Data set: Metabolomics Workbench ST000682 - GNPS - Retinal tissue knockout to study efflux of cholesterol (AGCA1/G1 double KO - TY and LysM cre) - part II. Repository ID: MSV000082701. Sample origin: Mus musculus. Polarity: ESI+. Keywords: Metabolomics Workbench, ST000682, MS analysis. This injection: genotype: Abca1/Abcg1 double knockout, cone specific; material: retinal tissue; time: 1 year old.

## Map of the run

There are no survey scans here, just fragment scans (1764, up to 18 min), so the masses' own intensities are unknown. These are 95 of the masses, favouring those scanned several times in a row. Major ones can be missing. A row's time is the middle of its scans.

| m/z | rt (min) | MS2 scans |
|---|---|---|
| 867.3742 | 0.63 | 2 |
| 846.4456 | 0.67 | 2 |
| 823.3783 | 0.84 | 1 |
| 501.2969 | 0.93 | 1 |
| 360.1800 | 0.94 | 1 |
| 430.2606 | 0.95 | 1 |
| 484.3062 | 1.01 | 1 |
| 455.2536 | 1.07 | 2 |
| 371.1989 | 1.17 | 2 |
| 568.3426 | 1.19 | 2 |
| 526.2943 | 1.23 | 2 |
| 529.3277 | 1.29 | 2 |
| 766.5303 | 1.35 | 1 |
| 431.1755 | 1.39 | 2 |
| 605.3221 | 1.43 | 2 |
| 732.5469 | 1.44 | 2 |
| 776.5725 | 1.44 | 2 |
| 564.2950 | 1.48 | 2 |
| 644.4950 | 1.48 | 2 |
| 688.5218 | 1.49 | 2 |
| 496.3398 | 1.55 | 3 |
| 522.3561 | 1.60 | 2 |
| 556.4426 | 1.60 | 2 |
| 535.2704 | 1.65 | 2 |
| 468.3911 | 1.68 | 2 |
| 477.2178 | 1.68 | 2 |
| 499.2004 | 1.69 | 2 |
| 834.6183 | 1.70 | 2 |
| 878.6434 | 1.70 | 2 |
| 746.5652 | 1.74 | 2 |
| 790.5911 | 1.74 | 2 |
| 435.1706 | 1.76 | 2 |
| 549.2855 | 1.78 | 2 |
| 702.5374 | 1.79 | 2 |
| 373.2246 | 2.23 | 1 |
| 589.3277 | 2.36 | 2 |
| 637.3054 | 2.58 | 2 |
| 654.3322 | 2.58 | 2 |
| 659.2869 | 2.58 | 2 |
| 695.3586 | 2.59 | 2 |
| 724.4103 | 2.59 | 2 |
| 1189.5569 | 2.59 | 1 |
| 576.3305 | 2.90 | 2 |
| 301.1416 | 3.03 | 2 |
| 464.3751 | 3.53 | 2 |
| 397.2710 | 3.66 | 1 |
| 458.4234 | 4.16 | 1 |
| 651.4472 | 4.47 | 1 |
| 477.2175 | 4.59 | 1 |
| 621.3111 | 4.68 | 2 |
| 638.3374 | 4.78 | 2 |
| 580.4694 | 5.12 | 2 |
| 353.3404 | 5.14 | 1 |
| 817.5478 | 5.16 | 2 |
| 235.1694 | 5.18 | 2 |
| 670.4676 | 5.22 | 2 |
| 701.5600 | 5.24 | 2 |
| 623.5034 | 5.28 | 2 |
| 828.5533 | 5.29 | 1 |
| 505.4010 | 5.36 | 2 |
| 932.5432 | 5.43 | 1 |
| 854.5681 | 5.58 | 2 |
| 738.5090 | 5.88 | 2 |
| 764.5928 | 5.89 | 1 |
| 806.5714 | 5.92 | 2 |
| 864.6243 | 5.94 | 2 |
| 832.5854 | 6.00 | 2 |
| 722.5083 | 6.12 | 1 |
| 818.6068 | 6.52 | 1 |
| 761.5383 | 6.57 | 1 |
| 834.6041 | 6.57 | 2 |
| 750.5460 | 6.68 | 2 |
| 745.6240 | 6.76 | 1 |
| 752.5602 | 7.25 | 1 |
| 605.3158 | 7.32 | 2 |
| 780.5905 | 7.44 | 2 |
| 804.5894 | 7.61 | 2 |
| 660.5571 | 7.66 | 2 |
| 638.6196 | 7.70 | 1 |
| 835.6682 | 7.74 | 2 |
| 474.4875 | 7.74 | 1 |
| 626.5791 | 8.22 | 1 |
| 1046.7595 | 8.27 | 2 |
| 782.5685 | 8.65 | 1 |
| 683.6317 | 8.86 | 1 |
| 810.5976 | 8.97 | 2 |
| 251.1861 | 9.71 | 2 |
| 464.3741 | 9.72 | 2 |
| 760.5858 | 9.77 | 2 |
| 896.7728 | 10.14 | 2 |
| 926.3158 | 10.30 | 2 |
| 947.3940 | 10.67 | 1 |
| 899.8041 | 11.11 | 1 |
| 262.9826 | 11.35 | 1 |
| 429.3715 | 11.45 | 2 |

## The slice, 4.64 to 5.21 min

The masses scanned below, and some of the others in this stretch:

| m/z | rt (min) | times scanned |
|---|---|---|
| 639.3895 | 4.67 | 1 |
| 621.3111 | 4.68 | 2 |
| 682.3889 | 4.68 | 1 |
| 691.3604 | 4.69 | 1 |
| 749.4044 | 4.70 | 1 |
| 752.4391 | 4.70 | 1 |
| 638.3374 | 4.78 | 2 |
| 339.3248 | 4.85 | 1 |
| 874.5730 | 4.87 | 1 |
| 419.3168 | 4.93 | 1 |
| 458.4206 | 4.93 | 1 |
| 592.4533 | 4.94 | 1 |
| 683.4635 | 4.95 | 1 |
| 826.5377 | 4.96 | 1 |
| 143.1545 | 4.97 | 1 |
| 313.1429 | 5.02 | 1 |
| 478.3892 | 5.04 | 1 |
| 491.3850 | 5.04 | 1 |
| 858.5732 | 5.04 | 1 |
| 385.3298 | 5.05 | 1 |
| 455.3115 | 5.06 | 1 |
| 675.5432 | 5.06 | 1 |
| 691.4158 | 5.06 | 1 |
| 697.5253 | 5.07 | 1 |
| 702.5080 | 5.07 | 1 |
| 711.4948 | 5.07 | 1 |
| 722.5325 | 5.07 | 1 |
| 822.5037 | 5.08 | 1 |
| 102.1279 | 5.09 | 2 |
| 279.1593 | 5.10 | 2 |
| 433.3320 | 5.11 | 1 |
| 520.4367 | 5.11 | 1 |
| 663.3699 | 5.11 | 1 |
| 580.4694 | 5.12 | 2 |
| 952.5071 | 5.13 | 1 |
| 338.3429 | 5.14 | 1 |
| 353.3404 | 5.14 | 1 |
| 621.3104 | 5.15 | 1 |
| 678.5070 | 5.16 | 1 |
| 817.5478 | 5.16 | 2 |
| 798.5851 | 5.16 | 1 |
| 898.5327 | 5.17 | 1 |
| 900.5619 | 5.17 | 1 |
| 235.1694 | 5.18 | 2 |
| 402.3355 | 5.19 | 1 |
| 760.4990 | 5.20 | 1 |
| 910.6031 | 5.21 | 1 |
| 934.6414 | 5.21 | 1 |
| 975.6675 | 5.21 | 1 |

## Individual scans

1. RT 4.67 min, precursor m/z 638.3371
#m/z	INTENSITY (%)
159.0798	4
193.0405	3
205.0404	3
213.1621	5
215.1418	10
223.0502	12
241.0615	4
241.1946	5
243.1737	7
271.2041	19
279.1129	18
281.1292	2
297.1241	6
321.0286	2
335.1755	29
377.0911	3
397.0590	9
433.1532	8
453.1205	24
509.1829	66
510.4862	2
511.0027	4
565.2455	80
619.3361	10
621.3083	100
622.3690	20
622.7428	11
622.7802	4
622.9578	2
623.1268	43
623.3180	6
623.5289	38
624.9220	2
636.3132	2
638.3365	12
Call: Ion formula probably C33H54NO7P2+. (p = 0.59).
Assigned peaks: m/z 215.1418 C15H19O+ | m/z 223.0502 C4H17O6P2+ | m/z 241.1946 C18H25+ | m/z 243.1737 C17H23O+ | m/z 271.2041 C19H27O+ | m/z 297.1241 C15H22O4P+ | m/z 397.0590 C17H19O7P2+ | m/z 433.1532 C19H31O7P2+ | m/z 453.1205 C21H27O7P2+ | m/z 509.1829 C25H35O7P2+ | m/z 565.2455 C29H43O7P2+ | m/z 621.3083 C33H51O7P2+ | m/z 638.3365 C33H54NO7P2+ (precursor)
Chance of each structure for C33H50O7P2 [M+NH4]+: CC(C)(C)c1ccc(OP2OCC3(CO2)COP(=O)(Oc2ccc(C(C)(C)C)cc2C(C)(C)C)OC3)c(C(C)(C)C)c1 39% | something else 61%

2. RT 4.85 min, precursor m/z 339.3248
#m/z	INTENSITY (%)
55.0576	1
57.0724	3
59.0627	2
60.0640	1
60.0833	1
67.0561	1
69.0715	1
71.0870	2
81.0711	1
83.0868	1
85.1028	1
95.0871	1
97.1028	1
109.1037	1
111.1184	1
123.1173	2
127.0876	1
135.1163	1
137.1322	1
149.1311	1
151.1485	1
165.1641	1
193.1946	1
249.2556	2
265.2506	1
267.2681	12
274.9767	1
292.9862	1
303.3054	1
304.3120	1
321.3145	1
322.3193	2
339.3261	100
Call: Ion formula probably C22H43O2+. (p = 0.69).
Assigned peaks: m/z 123.1173 C9H15+ | m/z 135.1163 C10H15+ | m/z 137.1322 C10H17+ | m/z 151.1485 C11H19+ | m/z 165.1641 C12H21+ | m/z 193.1946 C14H25+ | m/z 267.2681 C18H35O+ | m/z 303.3054 C22H39+ | m/z 321.3145 C22H41O+ | m/z 339.3261 C22H43O2+ (precursor)

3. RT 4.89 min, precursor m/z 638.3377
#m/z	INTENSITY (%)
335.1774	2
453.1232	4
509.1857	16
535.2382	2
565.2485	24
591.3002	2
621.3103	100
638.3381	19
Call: Ion formula probably C33H54NO7P2+. (p = 0.59).
Assigned peaks: m/z 509.1857 C25H35O7P2+ | m/z 565.2485 C29H43O7P2+ | m/z 621.3103 C33H51O7P2+ | m/z 638.3381 C33H54NO7P2+ (precursor)
Chance of each structure for C33H50O7P2 [M+NH4]+: CC(C)(C)c1ccc(OP2OCC3(CO2)COP(=O)(Oc2ccc(C(C)(C)C)cc2C(C)(C)C)OC3)c(C(C)(C)C)c1 39% | something else 61%

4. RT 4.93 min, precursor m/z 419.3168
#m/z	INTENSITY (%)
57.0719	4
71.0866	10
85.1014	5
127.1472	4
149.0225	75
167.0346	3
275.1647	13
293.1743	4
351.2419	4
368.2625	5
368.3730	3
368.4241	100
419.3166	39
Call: The ion is C26H43O4+.

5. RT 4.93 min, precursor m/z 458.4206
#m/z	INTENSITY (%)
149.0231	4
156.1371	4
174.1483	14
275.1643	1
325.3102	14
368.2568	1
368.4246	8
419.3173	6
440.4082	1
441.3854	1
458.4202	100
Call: Ion formula probably C27H56NO4+. (p = 0.87).
Assigned peaks: m/z 174.1483 C9H20NO2+ | m/z 325.3102 C21H41O2+ | m/z 368.4246 C25H54N+ | m/z 440.4082 C27H54NO3+ | m/z 458.4202 C27H56NO4+ (precursor)

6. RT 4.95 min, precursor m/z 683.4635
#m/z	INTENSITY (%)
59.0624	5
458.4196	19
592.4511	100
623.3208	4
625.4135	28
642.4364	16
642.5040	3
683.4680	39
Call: Ion formula probably C36H69NaO8P+. This ion alone may not settle the call.

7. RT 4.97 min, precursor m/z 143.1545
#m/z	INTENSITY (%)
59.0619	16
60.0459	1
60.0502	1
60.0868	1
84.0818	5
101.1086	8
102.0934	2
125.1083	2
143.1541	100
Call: Ion formula probably C8H19N2+. This ion alone may not settle the call.

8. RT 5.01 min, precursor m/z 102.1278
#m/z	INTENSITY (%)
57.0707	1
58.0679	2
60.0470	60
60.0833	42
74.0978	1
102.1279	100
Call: Ion formula probably C6H16N+.

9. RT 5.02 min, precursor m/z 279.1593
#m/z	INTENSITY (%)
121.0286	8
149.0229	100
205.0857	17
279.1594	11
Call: Tentatively Dibutyl phthalate, CCCCOC(=O)c1ccccc1C(=O)OCCCC or a related isomer (C16H22O4, [M+H]+). (p = 0.52). Class: Benzene and substituted derivatives.
Assigned peaks: m/z 121.0286 C7H5O2+ | m/z 149.0229 C8H5O3+ | m/z 205.0857 C12H13O3+ | m/z 279.1594 C16H23O4+ (precursor)

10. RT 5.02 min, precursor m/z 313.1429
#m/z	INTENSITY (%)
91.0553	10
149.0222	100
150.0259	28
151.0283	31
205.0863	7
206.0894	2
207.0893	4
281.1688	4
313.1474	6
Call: The ion is C19H21O4+. This scan alone may not settle the call.

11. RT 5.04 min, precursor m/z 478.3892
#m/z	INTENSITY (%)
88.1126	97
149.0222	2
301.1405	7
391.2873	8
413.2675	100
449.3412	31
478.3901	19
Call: Ion formula probably C29H52NO4+. The call may need more than this one scan. Some main peaks are unassigned, so the spectrum may be mixed.

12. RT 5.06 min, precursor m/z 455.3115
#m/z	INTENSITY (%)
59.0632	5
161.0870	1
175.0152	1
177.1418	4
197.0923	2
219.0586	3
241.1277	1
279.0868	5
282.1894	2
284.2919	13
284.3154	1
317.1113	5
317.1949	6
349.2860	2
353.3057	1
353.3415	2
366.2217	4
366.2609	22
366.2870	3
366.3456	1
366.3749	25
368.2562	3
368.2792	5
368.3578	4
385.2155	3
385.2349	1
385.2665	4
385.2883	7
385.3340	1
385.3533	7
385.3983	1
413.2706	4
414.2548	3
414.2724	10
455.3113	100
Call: Ion formula probably C27H44NaO4+. This ion alone may not settle the call.

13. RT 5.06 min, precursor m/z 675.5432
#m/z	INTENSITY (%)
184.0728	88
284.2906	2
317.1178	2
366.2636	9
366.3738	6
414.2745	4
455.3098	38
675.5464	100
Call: Level 3: SM 32:1;O2 | C37H75N2O6P | [M+H]+.
Assigned peaks: m/z 184.0728 C5H15NO4P+ | m/z 366.3738 C24H48NO+ | m/z 675.5464 C37H76N2O6P+ (precursor)

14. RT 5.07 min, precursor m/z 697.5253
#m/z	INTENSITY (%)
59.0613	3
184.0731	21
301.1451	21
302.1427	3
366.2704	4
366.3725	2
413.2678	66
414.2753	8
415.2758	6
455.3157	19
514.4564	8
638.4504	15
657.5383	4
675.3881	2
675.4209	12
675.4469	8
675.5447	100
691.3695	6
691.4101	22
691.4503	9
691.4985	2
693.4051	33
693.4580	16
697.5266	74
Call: Comes out with scan 13, and together they fit one molecule, C37H75N2O6P, as [M+H]+ there and [M+Na]+ here. So this ion is probably C37H75N2NaO6P+.

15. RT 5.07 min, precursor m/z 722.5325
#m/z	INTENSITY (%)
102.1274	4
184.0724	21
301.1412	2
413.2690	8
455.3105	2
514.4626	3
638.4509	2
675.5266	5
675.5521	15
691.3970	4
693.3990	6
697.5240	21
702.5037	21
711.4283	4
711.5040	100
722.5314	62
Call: Ion formula probably C38H77NO9P+.

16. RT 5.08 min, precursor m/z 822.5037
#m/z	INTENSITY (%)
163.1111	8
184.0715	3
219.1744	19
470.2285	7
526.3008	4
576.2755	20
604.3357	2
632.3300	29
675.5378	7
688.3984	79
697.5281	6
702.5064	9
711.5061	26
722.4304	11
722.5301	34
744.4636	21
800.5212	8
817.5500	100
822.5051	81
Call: Ion formula probably C48H69N3NaO7+. This ion alone may not settle the call. (p = 0.61).
Assigned peaks: m/z 163.1111 C11H15O+ | m/z 219.1744 C15H23O+ | m/z 576.2755 C35H39NNaO5+ | m/z 697.5281 C46H69N2O3+ | m/z 744.4636 C47H63NNaO5+ | m/z 822.5051 C48H69N3NaO7+ (precursor)

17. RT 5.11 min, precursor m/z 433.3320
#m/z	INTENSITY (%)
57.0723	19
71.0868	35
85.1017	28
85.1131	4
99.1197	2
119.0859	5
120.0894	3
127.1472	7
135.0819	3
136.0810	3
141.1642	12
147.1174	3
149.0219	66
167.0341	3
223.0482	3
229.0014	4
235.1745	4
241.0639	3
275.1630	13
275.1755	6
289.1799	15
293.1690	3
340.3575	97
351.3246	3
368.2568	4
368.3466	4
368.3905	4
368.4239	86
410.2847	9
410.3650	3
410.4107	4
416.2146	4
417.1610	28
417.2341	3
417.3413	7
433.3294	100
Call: Ion C27H45O4+, likely [M+H]+ of C27H44O4; structure open.

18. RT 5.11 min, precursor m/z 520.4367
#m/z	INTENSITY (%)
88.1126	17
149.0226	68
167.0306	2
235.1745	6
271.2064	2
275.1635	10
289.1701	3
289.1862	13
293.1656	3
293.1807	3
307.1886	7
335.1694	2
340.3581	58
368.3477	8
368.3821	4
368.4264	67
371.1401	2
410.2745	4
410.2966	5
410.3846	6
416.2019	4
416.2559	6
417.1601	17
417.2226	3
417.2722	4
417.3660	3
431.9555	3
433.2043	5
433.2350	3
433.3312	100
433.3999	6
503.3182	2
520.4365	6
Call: Ion formula probably C32H58NO4+. (p = 0.79). Class: Benzene and substituted derivatives.
Assigned peaks: m/z 149.0226 C8H5O3+ | m/z 275.1635 C17H23O3+ | m/z 307.1886 C18H27O4+ | m/z 340.3581 C22H46NO+ | m/z 368.4264 C25H54N+ | m/z 433.3312 C27H45O4+ | m/z 520.4365 C32H58NO4+ (precursor)

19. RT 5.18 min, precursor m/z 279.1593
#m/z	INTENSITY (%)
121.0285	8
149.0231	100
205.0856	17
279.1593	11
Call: Tentatively Dibutyl phthalate, CCCCOC(=O)c1ccccc1C(=O)OCCCC or a related isomer (C16H22O4, [M+H]+). (p = 0.52). Class: Benzene and substituted derivatives.
Assigned peaks: m/z 121.0285 C7H5O2+ | m/z 149.0231 C8H5O3+ | m/z 205.0856 C12H13O3+ | m/z 279.1593 C16H23O4+ (precursor)

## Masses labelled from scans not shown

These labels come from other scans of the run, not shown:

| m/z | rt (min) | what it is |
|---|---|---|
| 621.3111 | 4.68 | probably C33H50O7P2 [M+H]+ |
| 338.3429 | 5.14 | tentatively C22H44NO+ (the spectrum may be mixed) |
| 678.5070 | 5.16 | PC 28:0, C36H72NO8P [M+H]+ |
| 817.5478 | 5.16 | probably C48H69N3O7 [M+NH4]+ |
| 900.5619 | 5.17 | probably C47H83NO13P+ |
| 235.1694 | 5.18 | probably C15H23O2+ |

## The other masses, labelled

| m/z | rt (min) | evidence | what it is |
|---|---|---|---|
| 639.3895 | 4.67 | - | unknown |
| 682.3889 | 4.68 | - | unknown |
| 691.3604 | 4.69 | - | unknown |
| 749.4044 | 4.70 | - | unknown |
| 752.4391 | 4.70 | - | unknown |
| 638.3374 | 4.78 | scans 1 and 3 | tentatively C33H54NO7P2+ |
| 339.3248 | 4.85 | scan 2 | tentatively C22H43O2+ |
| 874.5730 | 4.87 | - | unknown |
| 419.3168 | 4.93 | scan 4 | probably C26H43O4+ |
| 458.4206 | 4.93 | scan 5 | tentatively C27H56NO4+ |
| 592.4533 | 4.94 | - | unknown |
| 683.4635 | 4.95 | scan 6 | tentatively C36H69NaO8P+ |
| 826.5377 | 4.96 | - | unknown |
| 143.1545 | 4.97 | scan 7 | tentatively C8H19N2+ |
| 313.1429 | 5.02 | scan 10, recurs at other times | probably C19H21O4+ (perhaps background, or a peak's tail) |
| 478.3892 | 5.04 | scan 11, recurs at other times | tentatively C29H52NO4+ (the spectrum may be mixed) (perhaps background, or a peak's tail) |
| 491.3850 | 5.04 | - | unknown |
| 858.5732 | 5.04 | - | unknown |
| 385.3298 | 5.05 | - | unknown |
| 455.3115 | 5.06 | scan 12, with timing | probably [M+Na]+ of the molecule that gives 433.3320 (C27H44O4) |
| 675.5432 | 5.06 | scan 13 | SM 32:1;O2, C37H75N2O6P [M+H]+ |
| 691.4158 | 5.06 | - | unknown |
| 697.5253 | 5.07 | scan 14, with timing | probably [M+Na]+ of the molecule that gives 675.5432 (SM 32:1;O2) |
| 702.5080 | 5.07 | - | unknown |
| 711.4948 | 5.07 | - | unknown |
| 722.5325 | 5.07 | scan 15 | tentatively C38H77NO9P+ |
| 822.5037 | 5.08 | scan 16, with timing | probably [M+Na]+ of the molecule that gives 817.5478 (C48H69N3O7) |
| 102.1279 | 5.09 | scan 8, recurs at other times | tentatively C6H16N+ (perhaps background, or a peak's tail) |
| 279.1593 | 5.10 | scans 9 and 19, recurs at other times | tentatively Dibutyl phthalate or an isomer, C16H22O4 [M+H]+, usually a lab contaminant (perhaps background, or a peak's tail) |
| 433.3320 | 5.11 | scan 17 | probably C27H44O4 [M+H]+ |
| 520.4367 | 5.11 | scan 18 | tentatively C32H58NO4+ |
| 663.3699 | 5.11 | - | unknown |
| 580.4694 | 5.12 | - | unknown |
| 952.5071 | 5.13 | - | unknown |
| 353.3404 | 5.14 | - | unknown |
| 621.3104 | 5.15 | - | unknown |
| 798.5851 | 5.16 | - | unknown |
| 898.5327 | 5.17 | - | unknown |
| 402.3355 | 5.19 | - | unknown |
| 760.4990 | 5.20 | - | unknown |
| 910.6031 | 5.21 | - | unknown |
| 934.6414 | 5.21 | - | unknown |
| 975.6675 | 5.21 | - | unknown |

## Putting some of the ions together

- At 5.06 min, 2 masses probably come from one molecule, SM 32:1;O2 (C37H75N2O6P): 675.5432 [M+H]+ and 697.5253 [M+Na]+.
- At 5.11 min, 2 masses probably come from one molecule, C27H44O4: 433.3320 [M+H]+ and 455.3115 [M+Na]+.
- At 5.16 min, 2 masses probably come from one molecule, C48H69N3O7: 817.5478 [M+NH4]+ and 822.5037 [M+Na]+.